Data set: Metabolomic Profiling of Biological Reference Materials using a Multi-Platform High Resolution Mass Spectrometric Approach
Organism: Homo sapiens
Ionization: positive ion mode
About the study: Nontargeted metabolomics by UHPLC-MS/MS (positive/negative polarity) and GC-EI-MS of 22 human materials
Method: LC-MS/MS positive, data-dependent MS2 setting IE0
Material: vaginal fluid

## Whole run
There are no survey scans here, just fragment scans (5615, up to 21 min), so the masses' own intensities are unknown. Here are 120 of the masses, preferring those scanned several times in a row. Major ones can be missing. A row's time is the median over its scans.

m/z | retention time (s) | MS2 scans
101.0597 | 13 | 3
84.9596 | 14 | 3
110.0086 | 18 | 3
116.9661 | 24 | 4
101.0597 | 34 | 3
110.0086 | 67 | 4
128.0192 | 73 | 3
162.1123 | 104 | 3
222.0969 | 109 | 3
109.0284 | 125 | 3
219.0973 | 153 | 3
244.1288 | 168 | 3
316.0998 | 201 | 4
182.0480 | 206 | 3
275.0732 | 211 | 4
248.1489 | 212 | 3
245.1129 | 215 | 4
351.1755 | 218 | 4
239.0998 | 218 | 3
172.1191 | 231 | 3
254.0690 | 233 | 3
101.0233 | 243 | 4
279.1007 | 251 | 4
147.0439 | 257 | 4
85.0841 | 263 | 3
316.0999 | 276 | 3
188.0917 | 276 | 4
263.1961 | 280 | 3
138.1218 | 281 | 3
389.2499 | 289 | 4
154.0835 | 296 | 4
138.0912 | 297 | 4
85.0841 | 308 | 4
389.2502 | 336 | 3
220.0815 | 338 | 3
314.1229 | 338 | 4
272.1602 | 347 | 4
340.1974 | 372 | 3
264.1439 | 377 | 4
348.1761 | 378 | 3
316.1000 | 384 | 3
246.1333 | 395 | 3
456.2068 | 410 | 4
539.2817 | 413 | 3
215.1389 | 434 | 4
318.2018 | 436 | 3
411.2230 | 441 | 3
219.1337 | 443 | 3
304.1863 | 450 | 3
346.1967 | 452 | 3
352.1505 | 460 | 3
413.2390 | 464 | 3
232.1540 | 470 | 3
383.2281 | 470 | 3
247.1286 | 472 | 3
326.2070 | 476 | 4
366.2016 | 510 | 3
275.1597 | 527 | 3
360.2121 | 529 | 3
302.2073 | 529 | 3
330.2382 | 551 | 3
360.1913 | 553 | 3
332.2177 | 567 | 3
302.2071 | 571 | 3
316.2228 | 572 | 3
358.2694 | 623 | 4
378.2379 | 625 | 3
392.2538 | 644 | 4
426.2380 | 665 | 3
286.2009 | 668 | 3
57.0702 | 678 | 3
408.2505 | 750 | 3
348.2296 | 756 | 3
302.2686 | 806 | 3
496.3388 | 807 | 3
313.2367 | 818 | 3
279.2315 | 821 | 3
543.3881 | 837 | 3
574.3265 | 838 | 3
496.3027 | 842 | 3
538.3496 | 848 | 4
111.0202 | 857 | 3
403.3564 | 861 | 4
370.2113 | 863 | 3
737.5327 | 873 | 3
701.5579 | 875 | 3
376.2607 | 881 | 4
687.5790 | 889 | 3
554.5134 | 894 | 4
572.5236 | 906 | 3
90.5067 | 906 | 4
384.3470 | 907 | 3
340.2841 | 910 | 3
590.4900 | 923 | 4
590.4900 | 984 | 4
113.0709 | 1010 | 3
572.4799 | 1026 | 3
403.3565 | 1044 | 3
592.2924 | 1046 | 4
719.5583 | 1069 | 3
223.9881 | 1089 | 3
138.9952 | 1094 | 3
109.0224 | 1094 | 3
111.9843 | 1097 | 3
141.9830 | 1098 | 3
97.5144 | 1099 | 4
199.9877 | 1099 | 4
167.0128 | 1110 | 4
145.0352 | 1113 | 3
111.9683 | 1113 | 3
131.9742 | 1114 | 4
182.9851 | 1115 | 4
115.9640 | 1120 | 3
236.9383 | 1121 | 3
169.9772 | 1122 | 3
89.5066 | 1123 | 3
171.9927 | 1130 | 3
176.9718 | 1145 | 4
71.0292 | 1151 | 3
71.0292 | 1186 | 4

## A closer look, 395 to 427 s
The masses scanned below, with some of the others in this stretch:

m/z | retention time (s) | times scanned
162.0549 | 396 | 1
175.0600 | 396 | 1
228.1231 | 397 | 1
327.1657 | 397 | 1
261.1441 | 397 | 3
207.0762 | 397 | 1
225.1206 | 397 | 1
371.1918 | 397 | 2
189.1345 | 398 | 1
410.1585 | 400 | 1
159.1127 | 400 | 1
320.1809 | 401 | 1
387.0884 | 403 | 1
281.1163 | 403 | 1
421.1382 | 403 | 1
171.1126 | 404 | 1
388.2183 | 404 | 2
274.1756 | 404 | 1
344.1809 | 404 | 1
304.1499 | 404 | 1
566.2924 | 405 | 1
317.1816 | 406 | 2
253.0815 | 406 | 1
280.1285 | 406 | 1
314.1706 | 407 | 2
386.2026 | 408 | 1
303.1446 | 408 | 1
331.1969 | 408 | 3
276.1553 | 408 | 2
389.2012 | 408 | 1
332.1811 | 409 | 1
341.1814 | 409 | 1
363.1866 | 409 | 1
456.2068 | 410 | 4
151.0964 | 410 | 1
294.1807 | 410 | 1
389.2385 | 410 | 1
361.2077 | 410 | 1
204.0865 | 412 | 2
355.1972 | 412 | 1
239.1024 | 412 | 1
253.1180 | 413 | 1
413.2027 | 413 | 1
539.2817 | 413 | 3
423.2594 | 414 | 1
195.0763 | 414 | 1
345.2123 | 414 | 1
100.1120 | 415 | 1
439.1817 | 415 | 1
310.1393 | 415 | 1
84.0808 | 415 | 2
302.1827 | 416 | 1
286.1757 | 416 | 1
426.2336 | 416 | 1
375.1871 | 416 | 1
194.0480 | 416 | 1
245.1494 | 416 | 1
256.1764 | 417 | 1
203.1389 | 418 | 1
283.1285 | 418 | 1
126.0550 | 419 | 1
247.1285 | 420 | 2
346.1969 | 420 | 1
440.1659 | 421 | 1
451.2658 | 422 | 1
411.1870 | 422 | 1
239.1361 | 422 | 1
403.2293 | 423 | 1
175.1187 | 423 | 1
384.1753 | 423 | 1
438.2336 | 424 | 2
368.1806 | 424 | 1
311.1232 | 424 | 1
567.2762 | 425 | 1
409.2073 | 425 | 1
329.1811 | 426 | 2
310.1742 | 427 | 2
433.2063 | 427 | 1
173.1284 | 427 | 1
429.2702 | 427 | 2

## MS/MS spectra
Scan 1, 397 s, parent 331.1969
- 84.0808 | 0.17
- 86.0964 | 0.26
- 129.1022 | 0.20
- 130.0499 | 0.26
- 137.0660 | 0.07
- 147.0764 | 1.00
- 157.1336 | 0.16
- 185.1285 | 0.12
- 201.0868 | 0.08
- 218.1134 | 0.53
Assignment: Likely formula C14H26N4O5 ([M+H]+, ion C14H27N4O5+). Class: Polypeptides.
Candidates for C14H26N4O5 [M+H]+, with the chance of each: Ala-Leu-Gln, CC(C)CC(NC(=O)C(C)N)C(=O)NC(CCC(N)=O)C(=O)O: 0.25; Ala-Ile-Gln, CCC(C)C(NC(=O)C(C)N)C(=O)NC(CCC(N)=O)C(=O)O: 0.11; none of these: 0.64
Fragment ions: 84.0808 C5H10N+; 86.0964 C5H12N+; 129.1022 C6H13N2O+; 130.0499 C5H8NO3+; 147.0764 C5H11N2O3+; 157.1336 C8H17N2O+; 185.1285 C9H17N2O2+; 201.0868 C8H13N2O4+; 218.1134 C8H16N3O4+

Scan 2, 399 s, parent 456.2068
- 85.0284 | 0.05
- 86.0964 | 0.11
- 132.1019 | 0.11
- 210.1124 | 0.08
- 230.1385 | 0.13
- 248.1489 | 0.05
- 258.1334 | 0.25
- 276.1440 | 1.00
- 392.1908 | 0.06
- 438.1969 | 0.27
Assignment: Likely formula C18H33NO12 ([M+H]+, ion C18H34NO12+).
Candidates for C18H33NO12 [M+H]+, with the chance of each: CC(C)CC(NCC1(O)OCC(O)C(OC2OC(CO)C(O)C(O)C2O)C1O)C(=O)O: 0.23; CC(C)CC(NCC1(O)OC(CO)C(OC2OC(CO)C(O)C(O)C2O)C1O)C(=O)O: 0.13; none of these: 0.64
Fragment ions: 85.0284 C4H5O2+; 86.0964 C5H12N+; 132.1019 C6H14NO2+; 210.1124 C11H16NO3+; 230.1385 C11H20NO4+; 248.1489 C11H22NO5+; 258.1334 C12H20NO5+; 276.1440 C12H22NO6+; 392.1908 C17H30NO9+ (CH2O2 + H2O lost); 438.1969 C18H32NO11+ (H2O lost)

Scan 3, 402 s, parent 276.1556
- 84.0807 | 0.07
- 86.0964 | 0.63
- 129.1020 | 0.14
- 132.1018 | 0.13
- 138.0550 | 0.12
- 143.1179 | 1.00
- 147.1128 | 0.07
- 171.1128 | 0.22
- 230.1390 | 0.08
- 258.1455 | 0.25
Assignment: Likely formula C11H21N3O5 ([M+H]+, ion C11H22N3O5+). Class: Polypeptides.
Fragment ions: 84.0807 C5H10N+; 86.0964 C5H12N+; 129.1020 C6H13N2O+; 132.1018 C6H14NO2+; 138.0550 C7H8NO2+; 143.1179 C7H15N2O+; 147.1128 C6H15N2O2+; 171.1128 C8H15N2O2+; 258.1455 C11H20N3O4+ (H2O lost)

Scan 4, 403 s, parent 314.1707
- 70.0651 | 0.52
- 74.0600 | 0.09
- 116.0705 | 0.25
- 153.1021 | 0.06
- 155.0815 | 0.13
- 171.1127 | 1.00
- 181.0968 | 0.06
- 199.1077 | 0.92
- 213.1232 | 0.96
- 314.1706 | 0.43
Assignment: Likely Thr-Pro-Pro, CC(O)C(N)C(=O)N1CCCC1C(=O)N1CCCC1C(=O)O or a close isomer (C14H23N3O5, [M+H]+). Class: Polypeptides.
Fragment ions: 70.0651 C4H8N+; 74.0600 C3H8NO+; 116.0705 C5H10NO2+; 153.1021 C8H13N2O+; 155.0815 C7H11N2O2+; 171.1127 C8H15N2O2+; 181.0968 C9H13N2O2+; 199.1077 C9H15N2O3+; 213.1232 C10H17N2O3+; 314.1706 C14H24N3O5+ (precursor)

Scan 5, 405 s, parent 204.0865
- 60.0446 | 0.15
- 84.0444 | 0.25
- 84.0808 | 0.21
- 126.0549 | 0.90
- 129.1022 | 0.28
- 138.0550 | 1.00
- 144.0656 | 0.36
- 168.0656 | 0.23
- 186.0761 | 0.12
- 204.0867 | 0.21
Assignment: Likely N-acetylglucosamine, CC(=O)NC1C(O)OC(CO)C(O)C1O or a close isomer (C8H15NO6, [M+H-H2O]+). Class: Organooxygen compounds.
Candidates for C8H15NO6 [M+H-H2O]+, with the chance of each: N-acetylglucosamine, CC(=O)NC1C(O)OC(CO)C(O)C1O: 0.22; N-Acetyl-D-Mannosamine, CC(=O)NC(C=O)C(O)C(O)C(O)CO: 0.05; none of these: 0.73
Fragment ions: 60.0446 C2H6NO+; 84.0444 C4H6NO+; 84.0808 C5H10N+; 126.0549 C6H8NO2+ (C2H6O3 lost); 138.0550 C7H8NO2+; 144.0656 C6H10NO3+ (C2H4O2 lost); 168.0656 C8H10NO3+ (2 H2O lost); 186.0761 C8H12NO4+ (H2O lost); 204.0867 C8H14NO5+ (precursor)

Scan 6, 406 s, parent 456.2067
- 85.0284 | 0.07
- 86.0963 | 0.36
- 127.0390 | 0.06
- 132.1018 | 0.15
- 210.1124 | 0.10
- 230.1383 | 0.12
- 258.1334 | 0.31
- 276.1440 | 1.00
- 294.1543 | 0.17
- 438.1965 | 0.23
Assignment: Likely formula C18H33NO12 ([M+H]+, ion C18H34NO12+).
Candidates for C18H33NO12 [M+H]+, with the chance of each: CC(C)CC(NCC1(O)OCC(O)C(OC2OC(CO)C(O)C(O)C2O)C1O)C(=O)O: 0.23; CC(C)CC(NCC1(O)OC(CO)C(OC2OC(CO)C(O)C(O)C2O)C1O)C(=O)O: 0.13; none of these: 0.64
Fragment ions: 85.0284 C4H5O2+; 86.0963 C5H12N+; 127.0390 C6H7O3+; 132.1018 C6H14NO2+; 210.1124 C11H16NO3+; 230.1383 C11H20NO4+; 258.1334 C12H20NO5+; 276.1440 C12H22NO6+; 294.1543 C12H24NO7+; 438.1965 C18H32NO11+ (H2O lost)

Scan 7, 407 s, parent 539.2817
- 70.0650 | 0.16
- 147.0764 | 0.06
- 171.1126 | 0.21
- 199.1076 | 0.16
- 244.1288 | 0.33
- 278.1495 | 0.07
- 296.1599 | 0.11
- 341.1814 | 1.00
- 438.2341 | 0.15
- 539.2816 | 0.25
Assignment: Likely formula C24H38N6O8 ([M+H]+, ion C24H39N6O8+). Class: Polypeptides.
Candidates for C24H38N6O8 [M+H]+, with the chance of each: CC(O)C(N)C(=O)N1CCCC1C(=O)N1CCCC1C(=O)N1CCCC1C(=O)NC(CCC(N)=O)C(=O)O (in silico): 0.20; none of these: 0.80
Fragment ions: 70.0650 C4H8N+; 147.0764 C5H11N2O3+; 171.1126 C8H15N2O2+; 199.1076 C9H15N2O3+; 244.1288 C10H18N3O4+; 278.1495 C14H20N3O3+; 296.1599 C14H22N3O4+; 341.1814 C15H25N4O5+; 438.2341 C20H32N5O6+; 539.2816 C24H39N6O8+ (precursor)

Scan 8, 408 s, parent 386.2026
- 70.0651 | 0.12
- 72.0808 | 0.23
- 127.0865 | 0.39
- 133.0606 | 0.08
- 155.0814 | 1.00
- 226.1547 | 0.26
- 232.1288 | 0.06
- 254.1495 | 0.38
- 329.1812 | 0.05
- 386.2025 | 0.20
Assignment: Likely formula C16H27N5O6 ([M+H]+, ion C16H28N5O6+). Class: Polypeptides.
Candidates for C16H27N5O6 [M+H]+, with the chance of each: CC(C)C(NC(=O)C1CCCN1C(=O)CN)C(=O)NC(CC(N)=O)C(=O)O (in silico): 0.16; none of these: 0.84
Fragment ions: 70.0651 C4H8N+; 72.0808 C4H10N+; 127.0865 C6H11N2O+; 133.0606 C4H9N2O3+; 155.0814 C7H11N2O2+; 226.1547 C11H20N3O2+; 232.1288 C9H18N3O4+; 254.1495 C12H20N3O3+; 329.1812 C14H25N4O5+ (C2H3NO lost); 386.2025 C16H28N5O6+ (precursor)

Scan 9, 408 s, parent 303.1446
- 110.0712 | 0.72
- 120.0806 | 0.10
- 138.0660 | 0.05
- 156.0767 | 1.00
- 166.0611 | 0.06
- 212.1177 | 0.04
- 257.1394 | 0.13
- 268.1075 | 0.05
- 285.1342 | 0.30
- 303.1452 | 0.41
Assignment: Tentatively Phe-his, NC(Cc1ccccc1)C(=O)NC(Cc1cnc[nH]1)C(=O)O or a related isomer (C15H18N4O3, [M+H]+). Class: Carboxylic acids and derivatives.
Candidates for C15H18N4O3 [M+H]+, with the chance of each: Phe-his, NC(Cc1ccccc1)C(=O)NC(Cc1cnc[nH]1)C(=O)O: 0.40; NC(Cc1ccccc1)C(=O)C(c1cnc[nH]1)C(N)C(=O)O: 0.05; none of these: 0.55
Fragment ions: 110.0712 C5H8N3+; 120.0806 C8H10N+; 138.0660 C6H8N3O+; 156.0767 C6H10N3O2+; 166.0611 C7H8N3O2+; 212.1177 C13H14N3+ (C2H5NO3 lost); 257.1394 C14H17N4O+ (CH2O2 lost); 268.1075 C15H14N3O2+ (H2O + NH3 lost); 285.1342 C15H17N4O2+ (H2O lost); 303.1452 C15H19N4O3+ (precursor)

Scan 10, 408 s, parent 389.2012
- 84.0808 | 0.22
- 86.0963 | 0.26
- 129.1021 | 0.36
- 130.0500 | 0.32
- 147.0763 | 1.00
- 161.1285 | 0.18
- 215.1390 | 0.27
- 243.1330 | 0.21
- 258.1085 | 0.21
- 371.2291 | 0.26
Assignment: Likely formula C16H28N4O7 ([M+H]+, ion C16H29N4O7+).
Candidates for C16H28N4O7 [M+H]+, with the chance of each: Leu-Glu-Gln, CC(C)CC(N)C(=O)NC(CCC(=O)O)C(=O)NC(CCC(N)=O)C(=O)O: 0.08; Ile-Glu-Gln, CCC(C)C(N)C(=O)NC(CCC(=O)O)C(=O)NC(CCC(N)=O)C(=O)O: 0.06; none of these: 0.86
Fragment ions: 84.0808 C5H10N+; 86.0963 C5H12N+; 129.1021 C6H13N2O+; 130.0500 C5H8NO3+; 147.0763 C5H11N2O3+; 161.1285 C7H17N2O2+; 215.1390 C10H19N2O3+; 243.1330 C11H19N2O4+; 258.1085 C10H16N3O5+

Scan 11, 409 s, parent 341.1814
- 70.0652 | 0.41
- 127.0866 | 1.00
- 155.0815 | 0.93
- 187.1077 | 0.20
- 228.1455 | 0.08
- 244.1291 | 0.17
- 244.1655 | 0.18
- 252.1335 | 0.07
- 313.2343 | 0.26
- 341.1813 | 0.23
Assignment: The ion is C15H25N4O5+. Class: Polypeptides.
Fragment ions: 70.0652 C4H8N+; 127.0866 C6H11N2O+; 155.0815 C7H11N2O2+; 187.1077 C8H15N2O3+; 244.1291 C10H18N3O4+ (C5H7NO lost); 244.1655 C11H22N3O3+ (C4H3NO2 lost); 252.1335 C12H18N3O3+ (C3H7NO2 lost); 341.1813 C15H25N4O5+ (precursor)

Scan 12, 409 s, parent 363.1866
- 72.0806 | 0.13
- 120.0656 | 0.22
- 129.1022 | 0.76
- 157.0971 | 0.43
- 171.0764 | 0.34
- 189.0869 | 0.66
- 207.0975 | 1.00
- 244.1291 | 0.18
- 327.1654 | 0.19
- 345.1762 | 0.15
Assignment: Likely formula C14H26N4O7 ([M+H]+, ion C14H27N4O7+). Class: Polypeptides.
Candidates for C14H26N4O7 [M+H]+, with the chance of each: CC(C)C(NC(=O)CN)C(=O)NC(CO)C(=O)NC(C(=O)O)C(C)O (in silico): 0.20; none of these: 0.80
Fragment ions: 72.0806 C4H10N+; 120.0656 C4H10NO3+; 129.1022 C6H13N2O+; 157.0971 C7H13N2O2+; 171.0764 C7H11N2O3+; 189.0869 C7H13N2O4+; 207.0975 C7H15N2O5+; 244.1291 C10H18N3O4+; 327.1654 C14H23N4O5+ (2 H2O lost); 345.1762 C14H25N4O6+ (H2O lost)

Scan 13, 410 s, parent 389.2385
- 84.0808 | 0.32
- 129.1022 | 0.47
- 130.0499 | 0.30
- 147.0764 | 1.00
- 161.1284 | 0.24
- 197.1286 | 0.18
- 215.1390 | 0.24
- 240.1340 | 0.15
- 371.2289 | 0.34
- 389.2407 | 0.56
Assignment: Tentatively Lys-Glu-Ile, CCC(C)C(NC(=O)C(CCC(=O)O)NC(=O)C(N)CCCCN)C(=O)O or a related isomer (C17H32N4O6, [M+H]+). Class: Polypeptides.
Fragment ions: 84.0808 C5H10N+; 129.1022 C6H13N2O+; 130.0499 C5H8NO3+; 147.0764 C5H11N2O3+; 161.1284 C7H17N2O2+; 197.1286 C10H17N2O2+; 215.1390 C10H19N2O3+; 240.1340 C11H18N3O3+; 371.2289 C17H31N4O5+ (H2O lost); 389.2407 C17H33N4O6+ (precursor)

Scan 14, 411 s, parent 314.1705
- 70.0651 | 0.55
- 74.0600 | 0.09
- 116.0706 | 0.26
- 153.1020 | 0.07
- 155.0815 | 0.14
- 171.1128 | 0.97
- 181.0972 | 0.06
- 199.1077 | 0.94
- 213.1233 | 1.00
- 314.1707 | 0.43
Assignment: The ion is C14H24N3O5+. Class: Polypeptides.
Fragment ions: 70.0651 C4H8N+; 74.0600 C3H8NO+; 116.0706 C5H10NO2+; 153.1020 C8H13N2O+; 155.0815 C7H11N2O2+; 171.1128 C8H15N2O2+; 181.0972 C9H13N2O2+; 199.1077 C9H15N2O3+; 213.1233 C10H17N2O3+; 314.1707 C14H24N3O5+ (precursor)

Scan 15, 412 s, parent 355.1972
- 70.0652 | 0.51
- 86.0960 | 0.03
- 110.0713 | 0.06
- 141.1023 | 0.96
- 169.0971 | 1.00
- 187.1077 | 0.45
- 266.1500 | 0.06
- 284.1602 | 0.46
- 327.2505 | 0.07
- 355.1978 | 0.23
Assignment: Likely formula C16H26N4O5 ([M+H]+, ion C16H27N4O5+). Class: Polypeptides.
Candidates for C16H26N4O5 [M+H]+, with the chance of each: CC(N)C(=O)N1CCCC1C(=O)N1CCCC1C(=O)NC(C)C(=O)O (in silico): 0.21; none of these: 0.79
Fragment ions: 70.0652 C4H8N+; 110.0713 C5H8N3+; 141.1023 C7H13N2O+; 169.0971 C8H13N2O2+; 187.1077 C8H15N2O3+; 266.1500 C13H20N3O3+ (C3H7NO2 lost); 284.1602 C13H22N3O4+ (C3H5NO lost); 355.1978 C16H27N4O5+ (precursor)

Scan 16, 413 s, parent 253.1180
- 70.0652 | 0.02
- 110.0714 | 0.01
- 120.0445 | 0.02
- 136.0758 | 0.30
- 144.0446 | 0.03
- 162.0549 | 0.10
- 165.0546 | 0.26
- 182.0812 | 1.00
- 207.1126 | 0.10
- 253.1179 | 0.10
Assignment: Likely formula C12H16N2O4 ([M+H]+, ion C12H17N2O4+). Class: Carboxylic acids and derivatives.
Candidates for C12H16N2O4 [M+H]+, with the chance of each: CC(N)C(=O)NC(Cc1ccc(O)cc1)C(=O)O: 0.50; CNCC(=O)NC(Cc1ccc(O)cc1)C(=O)O: 0.03; none of these: 0.47
Fragment ions: 136.0758 C8H10NO+; 162.0549 C9H8NO2+ (C3H9NO2 lost); 165.0546 C9H9O3+ (C3H8N2O lost); 182.0812 C9H12NO3+ (C3H5NO lost); 207.1126 C11H15N2O2+ (CH2O2 lost); 253.1179 C12H17N2O4+ (precursor)

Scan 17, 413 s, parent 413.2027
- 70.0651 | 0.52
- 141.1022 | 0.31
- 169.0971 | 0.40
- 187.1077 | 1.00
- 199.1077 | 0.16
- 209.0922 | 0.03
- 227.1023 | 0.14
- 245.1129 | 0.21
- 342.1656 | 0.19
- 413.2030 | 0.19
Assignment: Likely formula C18H28N4O7 ([M+H]+, ion C18H29N4O7+). Class: Polypeptides.
Candidates for C18H28N4O7 [M+H]+, with the chance of each: CC(NC(=O)C1CCCN1C(=O)C(CCC(=O)O)NC(=O)C1CCCN1)C(=O)O (in silico): 0.16; CC(NC(=O)C1CCCN1C(=O)C1CCCN1C(=O)C(N)CCC(=O)O)C(=O)O (in silico): 0.03; none of these: 0.81
Fragment ions: 70.0651 C4H8N+; 141.1022 C7H13N2O+; 169.0971 C8H13N2O2+; 187.1077 C8H15N2O3+; 199.1077 C9H15N2O3+; 227.1023 C10H15N2O4+; 245.1129 C10H17N2O5+; 342.1656 C15H24N3O6+ (C3H5NO lost); 413.2030 C18H29N4O7+ (precursor)

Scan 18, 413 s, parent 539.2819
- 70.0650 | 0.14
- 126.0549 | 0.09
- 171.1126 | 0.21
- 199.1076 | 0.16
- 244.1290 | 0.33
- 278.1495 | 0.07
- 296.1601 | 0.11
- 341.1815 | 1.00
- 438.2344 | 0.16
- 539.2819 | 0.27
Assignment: Likely formula C24H38N6O8 ([M+H]+, ion C24H39N6O8+). Class: Polypeptides.
Candidates for C24H38N6O8 [M+H]+, with the chance of each: CC(O)C(N)C(=O)N1CCCC1C(=O)N1CCCC1C(=O)N1CCCC1C(=O)NC(CCC(N)=O)C(=O)O (in silico): 0.20; none of these: 0.80
Fragment ions: 70.0650 C4H8N+; 126.0549 C6H8NO2+; 171.1126 C8H15N2O2+; 199.1076 C9H15N2O3+; 244.1290 C10H18N3O4+; 278.1495 C14H20N3O3+; 296.1601 C14H22N3O4+; 341.1815 C15H25N4O5+; 438.2344 C20H32N5O6+; 539.2819 C24H39N6O8+ (precursor)

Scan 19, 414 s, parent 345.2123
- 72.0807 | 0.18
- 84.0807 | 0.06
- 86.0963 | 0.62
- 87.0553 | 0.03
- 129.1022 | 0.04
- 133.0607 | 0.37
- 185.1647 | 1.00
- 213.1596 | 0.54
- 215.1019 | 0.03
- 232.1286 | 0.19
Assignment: Likely formula C15H28N4O5 ([M+H]+, ion C15H29N4O5+). Class: Polypeptides.
Candidates for C15H28N4O5 [M+H]+, with the chance of each: Val-Leu-Asn, CC(C)CC(NC(=O)C(N)C(C)C)C(=O)NC(CC(N)=O)C(=O)O: 0.21; Val-Ile-Asn, CCC(C)C(NC(=O)C(N)C(C)C)C(=O)NC(CC(N)=O)C(=O)O: 0.08; none of these: 0.71
Fragment ions: 72.0807 C4H10N+; 84.0807 C5H10N+; 86.0963 C5H12N+; 129.1022 C6H13N2O+; 133.0607 C4H9N2O3+; 185.1647 C10H21N2O+; 213.1596 C11H21N2O2+; 232.1286 C9H18N3O4+

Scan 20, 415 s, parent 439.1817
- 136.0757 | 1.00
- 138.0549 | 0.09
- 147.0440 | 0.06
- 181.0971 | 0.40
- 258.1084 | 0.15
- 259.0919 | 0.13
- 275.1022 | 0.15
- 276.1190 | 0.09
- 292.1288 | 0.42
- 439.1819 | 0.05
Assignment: Tentatively Tyr-Gln-Glu, NC(=O)CCC(NC(=O)C(N)Cc1ccc(O)cc1)C(=O)NC(CCC(=O)O)C(=O)O or a related isomer (C19H26N4O8, [M+H]+).
Fragment ions: 136.0757 C8H10NO+; 138.0549 C7H8NO2+; 147.0440 C9H7O2+; 181.0971 C9H13N2O2+; 258.1084 C10H16N3O5+; 259.0919 C10H15N2O6+; 275.1022 C14H15N2O4+; 276.1190 C10H18N3O6+; 292.1288 C14H18N3O4+; 439.1819 C19H27N4O8+ (precursor)

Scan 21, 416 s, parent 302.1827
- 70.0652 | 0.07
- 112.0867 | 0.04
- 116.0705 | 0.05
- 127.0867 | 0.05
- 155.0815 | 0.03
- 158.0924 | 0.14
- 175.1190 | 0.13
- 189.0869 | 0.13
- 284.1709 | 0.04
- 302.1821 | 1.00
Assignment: Formula candidates: C12H24N5O4+ 0.82. Top candidate: [M+H]+ of C12H23N5O4. Assuming C12H24N5O4+: peaks explained: 284.1709 C12H22N5O3+, 189.0869 C7H13N2O4+, 175.1190 C6H15N4O2+, 158.0924 C6H12N3O2+, 155.0815 C7H11N2O2+, 127.0867 C6H11N2O+, 116.0705 C5H10NO2+, 112.0867 C5H10N3+, 70.0652 C4H8N+. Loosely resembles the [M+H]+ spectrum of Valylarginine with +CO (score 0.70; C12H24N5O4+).

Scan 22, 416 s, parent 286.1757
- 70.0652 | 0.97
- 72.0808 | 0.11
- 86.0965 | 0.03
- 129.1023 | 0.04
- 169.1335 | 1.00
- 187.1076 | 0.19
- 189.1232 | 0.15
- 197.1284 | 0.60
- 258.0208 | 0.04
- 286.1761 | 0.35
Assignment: Tentatively Pro-Val-Ala, CC(NC(=O)C(NC(=O)C1CCCN1)C(C)C)C(=O)O or a related isomer (C13H23N3O4, [M+H]+). Class: Carboxylic acids and derivatives.
Fragment ions: 70.0652 C4H8N+; 72.0808 C4H10N+; 129.1023 C6H13N2O+; 169.1335 C9H17N2O+; 187.1076 C8H15N2O3+ (C5H9NO lost); 189.1232 C8H17N2O3+ (C5H7NO lost); 197.1284 C10H17N2O2+ (C3H7NO2 lost); 286.1761 C13H24N3O4+ (precursor)

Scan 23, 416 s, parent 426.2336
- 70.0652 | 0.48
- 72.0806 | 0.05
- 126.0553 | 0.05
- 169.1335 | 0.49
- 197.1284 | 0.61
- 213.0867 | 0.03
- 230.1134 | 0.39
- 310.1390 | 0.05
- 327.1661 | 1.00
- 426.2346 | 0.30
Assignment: Likely formula C19H31N5O6 ([M+H]+, ion C19H32N5O6+). Class: Peptidomimetics.
Candidates for C19H31N5O6 [M+H]+, with the chance of each: CC(C)C(N)C(=O)N1CCCC1C(=O)N1CCCC1C(=O)NC(CC(N)=O)C(=O)O (in silico): 0.16; none of these: 0.84
Fragment ions: 70.0652 C4H8N+; 72.0806 C4H10N+; 126.0553 C6H8NO2+; 169.1335 C9H17N2O+; 197.1284 C10H17N2O2+; 230.1134 C9H16N3O4+; 310.1390 C14H20N3O5+; 327.1661 C14H23N4O5+ (C5H9NO lost); 426.2346 C19H32N5O6+ (precursor)

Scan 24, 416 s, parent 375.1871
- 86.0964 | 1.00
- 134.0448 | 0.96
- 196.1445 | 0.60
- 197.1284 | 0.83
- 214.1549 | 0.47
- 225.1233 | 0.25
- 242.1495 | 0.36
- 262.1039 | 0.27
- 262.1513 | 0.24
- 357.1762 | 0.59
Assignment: Likely formula C15H26N4O7 ([M+H]+, ion C15H27N4O7+).
Candidates for C15H26N4O7 [M+H]+, with the chance of each: Gln-Leu-Asp, CC(C)CC(NC(=O)C(N)CCC(N)=O)C(=O)NC(CC(=O)O)C(=O)O: 0.44; Gln-Ile-Asp, CCC(C)C(NC(=O)C(N)CCC(N)=O)C(=O)NC(CC(=O)O)C(=O)O: 0.04; none of these: 0.52
Fragment ions: 86.0964 C5H12N+; 134.0448 C4H8NO4+; 196.1445 C10H18N3O+; 197.1284 C10H17N2O2+; 214.1549 C10H20N3O2+; 225.1233 C11H17N2O3+; 242.1495 C11H20N3O3+; 262.1039 C9H16N3O6+; 357.1762 C15H25N4O6+ (H2O lost)

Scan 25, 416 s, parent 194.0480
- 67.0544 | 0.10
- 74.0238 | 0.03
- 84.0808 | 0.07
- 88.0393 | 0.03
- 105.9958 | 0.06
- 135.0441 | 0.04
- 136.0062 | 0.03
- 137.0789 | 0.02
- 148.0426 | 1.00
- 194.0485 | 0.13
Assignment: Likely formula C6H11NO4S ([M+H]+, ion C6H12NO4S+). Class: Carboxylic acids and derivatives.
Candidates for C6H11NO4S [M+H]+, with the chance of each: 2-amino-3-prop-2-enylsulfonylpropanoic acid, C=CCS(=O)(=O)CC(N)C(=O)O (in silico): 0.07; 5-methyl-1,1-dioxo-1,4-thiazinane-3-carboxylic acid, CC1CS(=O)(=O)CC(C(=O)O)N1: 0.03; none of these: 0.90
Fragment ions: 67.0544 C5H7+; 84.0808 C5H10N+; 105.9958 C2H4NO2S+ (C4H8O2 lost); 148.0426 C5H10NO2S+ (CH2O2 lost); 194.0485 C6H12NO4S+ (precursor)

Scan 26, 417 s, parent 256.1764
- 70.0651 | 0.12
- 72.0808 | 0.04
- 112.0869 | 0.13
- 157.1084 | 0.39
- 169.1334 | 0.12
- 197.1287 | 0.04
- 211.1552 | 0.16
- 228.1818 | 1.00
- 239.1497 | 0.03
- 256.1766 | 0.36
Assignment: Ion formula probably C11H22N5O2+. Class: Carboxylic acids and derivatives.
Fragment ions: 70.0651 C4H8N+; 72.0808 C4H10N+; 112.0869 C5H10N3+; 157.1084 C6H13N4O+ (C5H9NO lost); 169.1334 C9H17N2O+ (C2H5N3O lost); 211.1552 C10H19N4O+ (CH3NO lost); 228.1818 C10H22N5O+ (CO lost); 256.1766 C11H22N5O2+ (precursor)

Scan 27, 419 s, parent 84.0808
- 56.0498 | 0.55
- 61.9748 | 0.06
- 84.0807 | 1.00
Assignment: Likely formula C5H9N ([M+H]+, ion C5H10N+). A better scan would help confirm this.
Candidates for C5H9N [M+H]+, with the chance of each: 2-Methylbutyronitrile, CCC(C)C#N: 0.14; 1-methyl-1-azaspiro[2.2]pentane, CN1CC12CC2: 0.04; N-ethylcyclopropen-1-amine, CCNC1=CC1: 0.03; none of these: 0.79
Fragment ions: 56.0498 C3H6N+ (C2H4 lost); 84.0807 C5H10N+ (precursor)

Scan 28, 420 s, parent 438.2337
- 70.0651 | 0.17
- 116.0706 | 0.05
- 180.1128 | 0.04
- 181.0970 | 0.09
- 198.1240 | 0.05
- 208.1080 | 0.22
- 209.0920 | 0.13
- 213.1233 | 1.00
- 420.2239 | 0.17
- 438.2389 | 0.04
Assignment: Likely formula C20H31N5O6 ([M+H]+, ion C20H32N5O6+). Class: Polypeptides.
Candidates for C20H31N5O6 [M+H]+, with the chance of each: NC(=O)CCC(N)C(=O)N1CCCC1C(=O)N1CCCC1C(=O)N1CCCC1C(=O)O (in silico): 0.18; none of these: 0.82
Fragment ions: 70.0651 C4H8N+; 116.0706 C5H10NO2+; 180.1128 C9H14N3O+; 181.0970 C9H13N2O2+; 198.1240 C9H16N3O2+; 208.1080 C10H14N3O2+; 209.0920 C10H13N2O3+; 213.1233 C10H17N2O3+; 420.2239 C20H30N5O5+ (H2O lost); 438.2389 C20H32N5O6+ (precursor)

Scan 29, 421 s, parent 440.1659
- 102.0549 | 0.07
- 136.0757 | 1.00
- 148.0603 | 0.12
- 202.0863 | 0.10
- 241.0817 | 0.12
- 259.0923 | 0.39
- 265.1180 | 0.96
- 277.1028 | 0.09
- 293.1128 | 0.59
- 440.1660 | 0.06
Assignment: Likely formula C19H25N3O9 ([M+H]+, ion C19H26N3O9+).
Candidates for C19H25N3O9 [M+H]+, with the chance of each: Tyr-Glu-Glu, NC(Cc1ccc(O)cc1)C(=O)NC(CCC(=O)O)C(=O)NC(CCC(=O)O)C(=O)O: 0.46; none of these: 0.54
Fragment ions: 102.0549 C4H8NO2+; 136.0757 C8H10NO+; 148.0603 C5H10NO4+; 202.0863 C12H12NO2+; 241.0817 C10H13N2O5+; 259.0923 C10H15N2O6+; 265.1180 C13H17N2O4+; 277.1028 C10H17N2O7+; 293.1128 C14H17N2O5+; 440.1660 C19H26N3O9+ (precursor)

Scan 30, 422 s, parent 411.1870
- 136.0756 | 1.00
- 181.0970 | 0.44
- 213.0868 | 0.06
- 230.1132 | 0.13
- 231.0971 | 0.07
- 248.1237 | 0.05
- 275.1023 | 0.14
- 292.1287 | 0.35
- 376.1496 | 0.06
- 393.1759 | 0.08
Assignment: Likely formula C18H26N4O7 ([M+H]+, ion C18H27N4O7+).
Candidates for C18H26N4O7 [M+H]+, with the chance of each: Tyr-Gln-Thr, CC(O)C(NC(=O)C(CCC(N)=O)NC(=O)C(N)Cc1ccc(O)cc1)C(=O)O: 0.44; none of these: 0.56
Fragment ions: 136.0756 C8H10NO+; 181.0970 C9H13N2O2+; 213.0868 C9H13N2O4+; 230.1132 C9H16N3O4+; 231.0971 C9H15N2O5+; 248.1237 C9H18N3O5+; 275.1023 C14H15N2O4+; 292.1287 C14H18N3O4+; 376.1496 C18H22N3O6+ (H2O + NH3 lost); 393.1759 C18H25N4O6+ (H2O lost)

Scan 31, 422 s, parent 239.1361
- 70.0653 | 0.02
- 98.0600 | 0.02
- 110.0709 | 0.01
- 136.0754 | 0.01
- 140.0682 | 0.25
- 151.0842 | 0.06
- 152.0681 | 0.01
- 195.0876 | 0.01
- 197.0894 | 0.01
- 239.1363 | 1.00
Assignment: Likely formula C10H20N2O3 ([M+Na]+, ion C10H20N2NaO3+). Class: Carboxylic acids and derivatives.
Candidates for C10H20N2O3 [M+Na]+, with the chance of each: Valylvaline, CC(C)C(N)C(=O)NC(C(=O)O)C(C)C: 0.15; 3-methyl-2-[[2-(propan-2-ylamino)acetyl]amino]butanoic acid, CC(C)NCC(=O)NC(C(=O)O)C(C)C: 0.11; none of these: 0.74
Fragment ions: 70.0653 C4H8N+; 98.0600 C5H8NO+; 140.0682 C5H11NNaO2+ (C5H9NO lost); 151.0842 C6H12N2NaO+ (C4H8O2 lost); 152.0681 C6H11NNaO2+ (C4H9NO lost); 197.0894 C7H14N2NaO3+ (C3H6 lost); 239.1363 C10H20N2NaO3+ (precursor)

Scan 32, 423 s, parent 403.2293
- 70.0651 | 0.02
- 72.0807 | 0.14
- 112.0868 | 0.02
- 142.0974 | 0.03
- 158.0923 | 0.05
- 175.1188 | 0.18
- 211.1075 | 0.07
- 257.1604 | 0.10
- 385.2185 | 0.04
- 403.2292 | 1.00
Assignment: Likely formula C16H30N6O6 ([M+H]+, ion C16H31N6O6+). Class: Polypeptides.
Fragment ions: 70.0651 C4H8N+; 72.0807 C4H10N+; 112.0868 C5H10N3+; 142.0974 C6H12N3O+; 158.0923 C6H12N3O2+; 175.1188 C6H15N4O2+; 211.1075 C10H15N2O3+; 257.1604 C11H21N4O3+; 385.2185 C16H29N6O5+ (H2O lost); 403.2292 C16H31N6O6+ (precursor)

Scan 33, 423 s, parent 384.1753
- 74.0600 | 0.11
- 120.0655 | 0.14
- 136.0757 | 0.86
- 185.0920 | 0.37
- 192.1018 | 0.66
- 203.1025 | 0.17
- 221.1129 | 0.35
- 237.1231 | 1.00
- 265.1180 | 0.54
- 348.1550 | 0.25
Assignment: Likely formula C17H25N3O7 ([M+H]+, ion C17H26N3O7+).
Candidates for C17H25N3O7 [M+H]+, with the chance of each: Thr-Tyr-Thr, CC(O)C(N)C(=O)NC(Cc1ccc(O)cc1)C(=O)NC(C(=O)O)C(C)O: 0.14; Thr-Thr-Tyr, CC(O)C(N)C(=O)NC(C(=O)NC(Cc1ccc(O)cc1)C(=O)O)C(C)O: 0.08; Tyr-Thr-Thr, CC(O)C(NC(=O)C(NC(=O)C(N)Cc1ccc(O)cc1)C(C)O)C(=O)O: 0.06; none of these: 0.72
Fragment ions: 74.0600 C3H8NO+; 120.0655 C4H10NO3+; 136.0757 C8H10NO+; 185.0920 C8H13N2O3+; 192.1018 C11H14NO2+; 203.1025 C8H15N2O4+; 221.1129 C8H17N2O5+; 237.1231 C12H17N2O3+; 265.1180 C13H17N2O4+; 348.1550 C17H22N3O5+ (2 H2O lost)

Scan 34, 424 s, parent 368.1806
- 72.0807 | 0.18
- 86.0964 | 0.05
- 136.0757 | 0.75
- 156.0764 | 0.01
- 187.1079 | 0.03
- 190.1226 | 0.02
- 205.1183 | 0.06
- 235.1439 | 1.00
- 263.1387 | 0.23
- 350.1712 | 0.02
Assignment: Likely formula C17H25N3O6 ([M+H]+, ion C17H26N3O6+). Class: Polypeptides.
Fragment ions: 72.0807 C4H10N+; 86.0964 C5H12N+; 136.0757 C8H10NO+; 205.1183 C8H17N2O4+; 235.1439 C13H19N2O2+; 263.1387 C14H19N2O3+

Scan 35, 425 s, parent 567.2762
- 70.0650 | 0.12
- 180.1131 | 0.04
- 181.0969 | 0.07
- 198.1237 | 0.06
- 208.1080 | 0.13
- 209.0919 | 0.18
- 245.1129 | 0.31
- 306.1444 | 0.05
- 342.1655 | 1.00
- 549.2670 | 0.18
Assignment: Likely formula C25H38N6O9 ([M+H]+, ion C25H39N6O9+). Class: Polypeptides.
Candidates for C25H38N6O9 [M+H]+, with the chance of each: NC(=O)CCC(N)C(=O)N1CCCC1C(=O)N1CCCC1C(=O)N1CCCC1C(=O)NC(CCC(=O)O)C(=O)O (in silico): 0.20; none of these: 0.80
Fragment ions: 70.0650 C4H8N+; 180.1131 C9H14N3O+; 181.0969 C9H13N2O2+; 198.1237 C9H16N3O2+; 208.1080 C10H14N3O2+; 209.0919 C10H13N2O3+; 245.1129 C10H17N2O5+; 306.1444 C15H20N3O4+; 342.1655 C15H24N3O6+; 549.2670 C25H37N6O8+ (H2O lost)

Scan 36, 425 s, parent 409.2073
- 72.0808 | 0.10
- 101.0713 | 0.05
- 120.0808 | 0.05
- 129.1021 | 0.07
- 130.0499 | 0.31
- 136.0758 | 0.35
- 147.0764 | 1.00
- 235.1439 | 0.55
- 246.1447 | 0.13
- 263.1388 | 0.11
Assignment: Likely formula C19H28N4O6 ([M+H]+, ion C19H29N4O6+).
Candidates for C19H28N4O6 [M+H]+, with the chance of each: Tyr-Val-Gln, CC(C)C(NC(=O)C(N)Cc1ccc(O)cc1)C(=O)NC(CCC(N)=O)C(=O)O: 0.45; none of these: 0.55
Fragment ions: 72.0808 C4H10N+; 101.0713 C4H9N2O+; 120.0808 C8H10N+; 129.1021 C6H13N2O+; 130.0499 C5H8NO3+; 136.0758 C8H10NO+; 147.0764 C5H11N2O3+; 235.1439 C13H19N2O2+; 246.1447 C10H20N3O4+; 263.1388 C14H19N2O3+

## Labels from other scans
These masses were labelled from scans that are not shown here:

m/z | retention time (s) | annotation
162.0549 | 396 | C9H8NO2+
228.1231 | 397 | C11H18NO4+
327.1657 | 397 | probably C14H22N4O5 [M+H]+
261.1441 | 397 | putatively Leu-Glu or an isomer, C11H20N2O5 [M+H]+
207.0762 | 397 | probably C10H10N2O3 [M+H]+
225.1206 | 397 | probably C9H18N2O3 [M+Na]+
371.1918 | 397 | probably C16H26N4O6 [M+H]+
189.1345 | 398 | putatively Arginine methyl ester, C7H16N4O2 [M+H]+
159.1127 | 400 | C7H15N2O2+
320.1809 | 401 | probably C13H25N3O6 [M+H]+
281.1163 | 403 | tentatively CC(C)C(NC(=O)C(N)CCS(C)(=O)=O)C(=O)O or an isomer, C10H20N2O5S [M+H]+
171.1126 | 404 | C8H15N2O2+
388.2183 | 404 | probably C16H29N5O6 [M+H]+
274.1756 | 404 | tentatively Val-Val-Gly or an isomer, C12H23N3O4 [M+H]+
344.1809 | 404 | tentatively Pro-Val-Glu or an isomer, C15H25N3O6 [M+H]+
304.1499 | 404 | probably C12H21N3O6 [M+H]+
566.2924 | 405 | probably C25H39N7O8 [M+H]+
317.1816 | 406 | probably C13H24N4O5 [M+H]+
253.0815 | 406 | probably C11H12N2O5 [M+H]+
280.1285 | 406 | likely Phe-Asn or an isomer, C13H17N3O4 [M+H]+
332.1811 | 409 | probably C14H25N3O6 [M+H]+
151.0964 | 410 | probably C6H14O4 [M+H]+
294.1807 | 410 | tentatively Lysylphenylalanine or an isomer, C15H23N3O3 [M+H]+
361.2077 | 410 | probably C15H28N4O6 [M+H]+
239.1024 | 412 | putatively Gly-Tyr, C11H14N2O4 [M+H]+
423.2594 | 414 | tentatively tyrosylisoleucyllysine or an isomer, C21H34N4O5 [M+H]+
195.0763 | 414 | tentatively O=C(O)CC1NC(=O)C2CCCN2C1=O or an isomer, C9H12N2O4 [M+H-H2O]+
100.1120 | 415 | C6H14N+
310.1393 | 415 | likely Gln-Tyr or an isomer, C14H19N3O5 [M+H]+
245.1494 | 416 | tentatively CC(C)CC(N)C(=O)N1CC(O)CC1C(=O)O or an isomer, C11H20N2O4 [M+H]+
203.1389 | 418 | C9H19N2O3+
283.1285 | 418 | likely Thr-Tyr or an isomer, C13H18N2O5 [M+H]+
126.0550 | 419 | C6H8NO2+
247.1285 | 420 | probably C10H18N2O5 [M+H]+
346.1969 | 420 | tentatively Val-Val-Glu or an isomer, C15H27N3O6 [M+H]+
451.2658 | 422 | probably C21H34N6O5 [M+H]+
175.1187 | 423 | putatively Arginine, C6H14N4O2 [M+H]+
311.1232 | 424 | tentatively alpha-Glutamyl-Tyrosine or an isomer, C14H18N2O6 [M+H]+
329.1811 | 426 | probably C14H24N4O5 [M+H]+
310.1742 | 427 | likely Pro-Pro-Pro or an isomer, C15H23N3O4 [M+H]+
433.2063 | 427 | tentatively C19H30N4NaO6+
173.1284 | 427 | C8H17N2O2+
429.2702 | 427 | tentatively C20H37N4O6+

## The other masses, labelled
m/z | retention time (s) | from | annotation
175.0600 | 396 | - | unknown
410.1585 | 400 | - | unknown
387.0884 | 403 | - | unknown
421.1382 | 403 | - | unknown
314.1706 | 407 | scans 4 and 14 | likely Thr-Pro-Pro or an isomer, C14H23N3O5 [M+H]+
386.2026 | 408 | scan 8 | probably C16H27N5O6 [M+H]+
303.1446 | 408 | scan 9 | tentatively Phe-his or an isomer, C15H18N4O3 [M+H]+
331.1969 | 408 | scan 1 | probably C14H26N4O5 [M+H]+
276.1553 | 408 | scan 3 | probably C11H21N3O5 [M+H]+
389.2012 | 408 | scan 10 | probably C16H28N4O7 [M+H]+
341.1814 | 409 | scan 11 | C15H25N4O5+
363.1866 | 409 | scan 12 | probably C14H26N4O7 [M+H]+
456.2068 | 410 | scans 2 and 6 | probably C18H33NO12 [M+H]+
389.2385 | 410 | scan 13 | tentatively Lys-Glu-Ile or an isomer, C17H32N4O6 [M+H]+
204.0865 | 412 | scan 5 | likely N-acetylglucosamine or an isomer, C8H15NO6 [M+H-H2O]+
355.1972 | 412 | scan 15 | probably C16H26N4O5 [M+H]+
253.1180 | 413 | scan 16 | probably C12H16N2O4 [M+H]+
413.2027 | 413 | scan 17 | probably C18H28N4O7 [M+H]+
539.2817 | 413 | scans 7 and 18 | probably C24H38N6O8 [M+H]+
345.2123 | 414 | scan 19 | probably C15H28N4O5 [M+H]+
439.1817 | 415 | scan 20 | tentatively Tyr-Gln-Glu or an isomer, C19H26N4O8 [M+H]+
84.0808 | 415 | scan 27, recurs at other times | probably C5H9N [M+H]+ (perhaps background, or a peak's tail)
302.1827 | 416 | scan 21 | unknown
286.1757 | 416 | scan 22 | tentatively Pro-Val-Ala or an isomer, C13H23N3O4 [M+H]+
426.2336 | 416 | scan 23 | probably C19H31N5O6 [M+H]+
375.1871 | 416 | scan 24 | probably C15H26N4O7 [M+H]+
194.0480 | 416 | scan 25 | probably C6H11NO4S [M+H]+
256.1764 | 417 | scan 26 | tentatively C11H22N5O2+
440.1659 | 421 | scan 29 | probably C19H25N3O9 [M+H]+
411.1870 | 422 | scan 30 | probably C18H26N4O7 [M+H]+
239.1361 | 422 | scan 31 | probably C10H20N2O3 [M+Na]+
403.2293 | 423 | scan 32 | probably C16H30N6O6 [M+H]+
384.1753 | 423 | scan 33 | probably C17H25N3O7 [M+H]+
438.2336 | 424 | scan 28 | probably C20H31N5O6 [M+H]+
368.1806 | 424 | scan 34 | probably C17H25N3O6 [M+H]+
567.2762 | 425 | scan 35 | probably C25H38N6O9 [M+H]+
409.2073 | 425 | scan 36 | probably C19H28N4O6 [M+H]+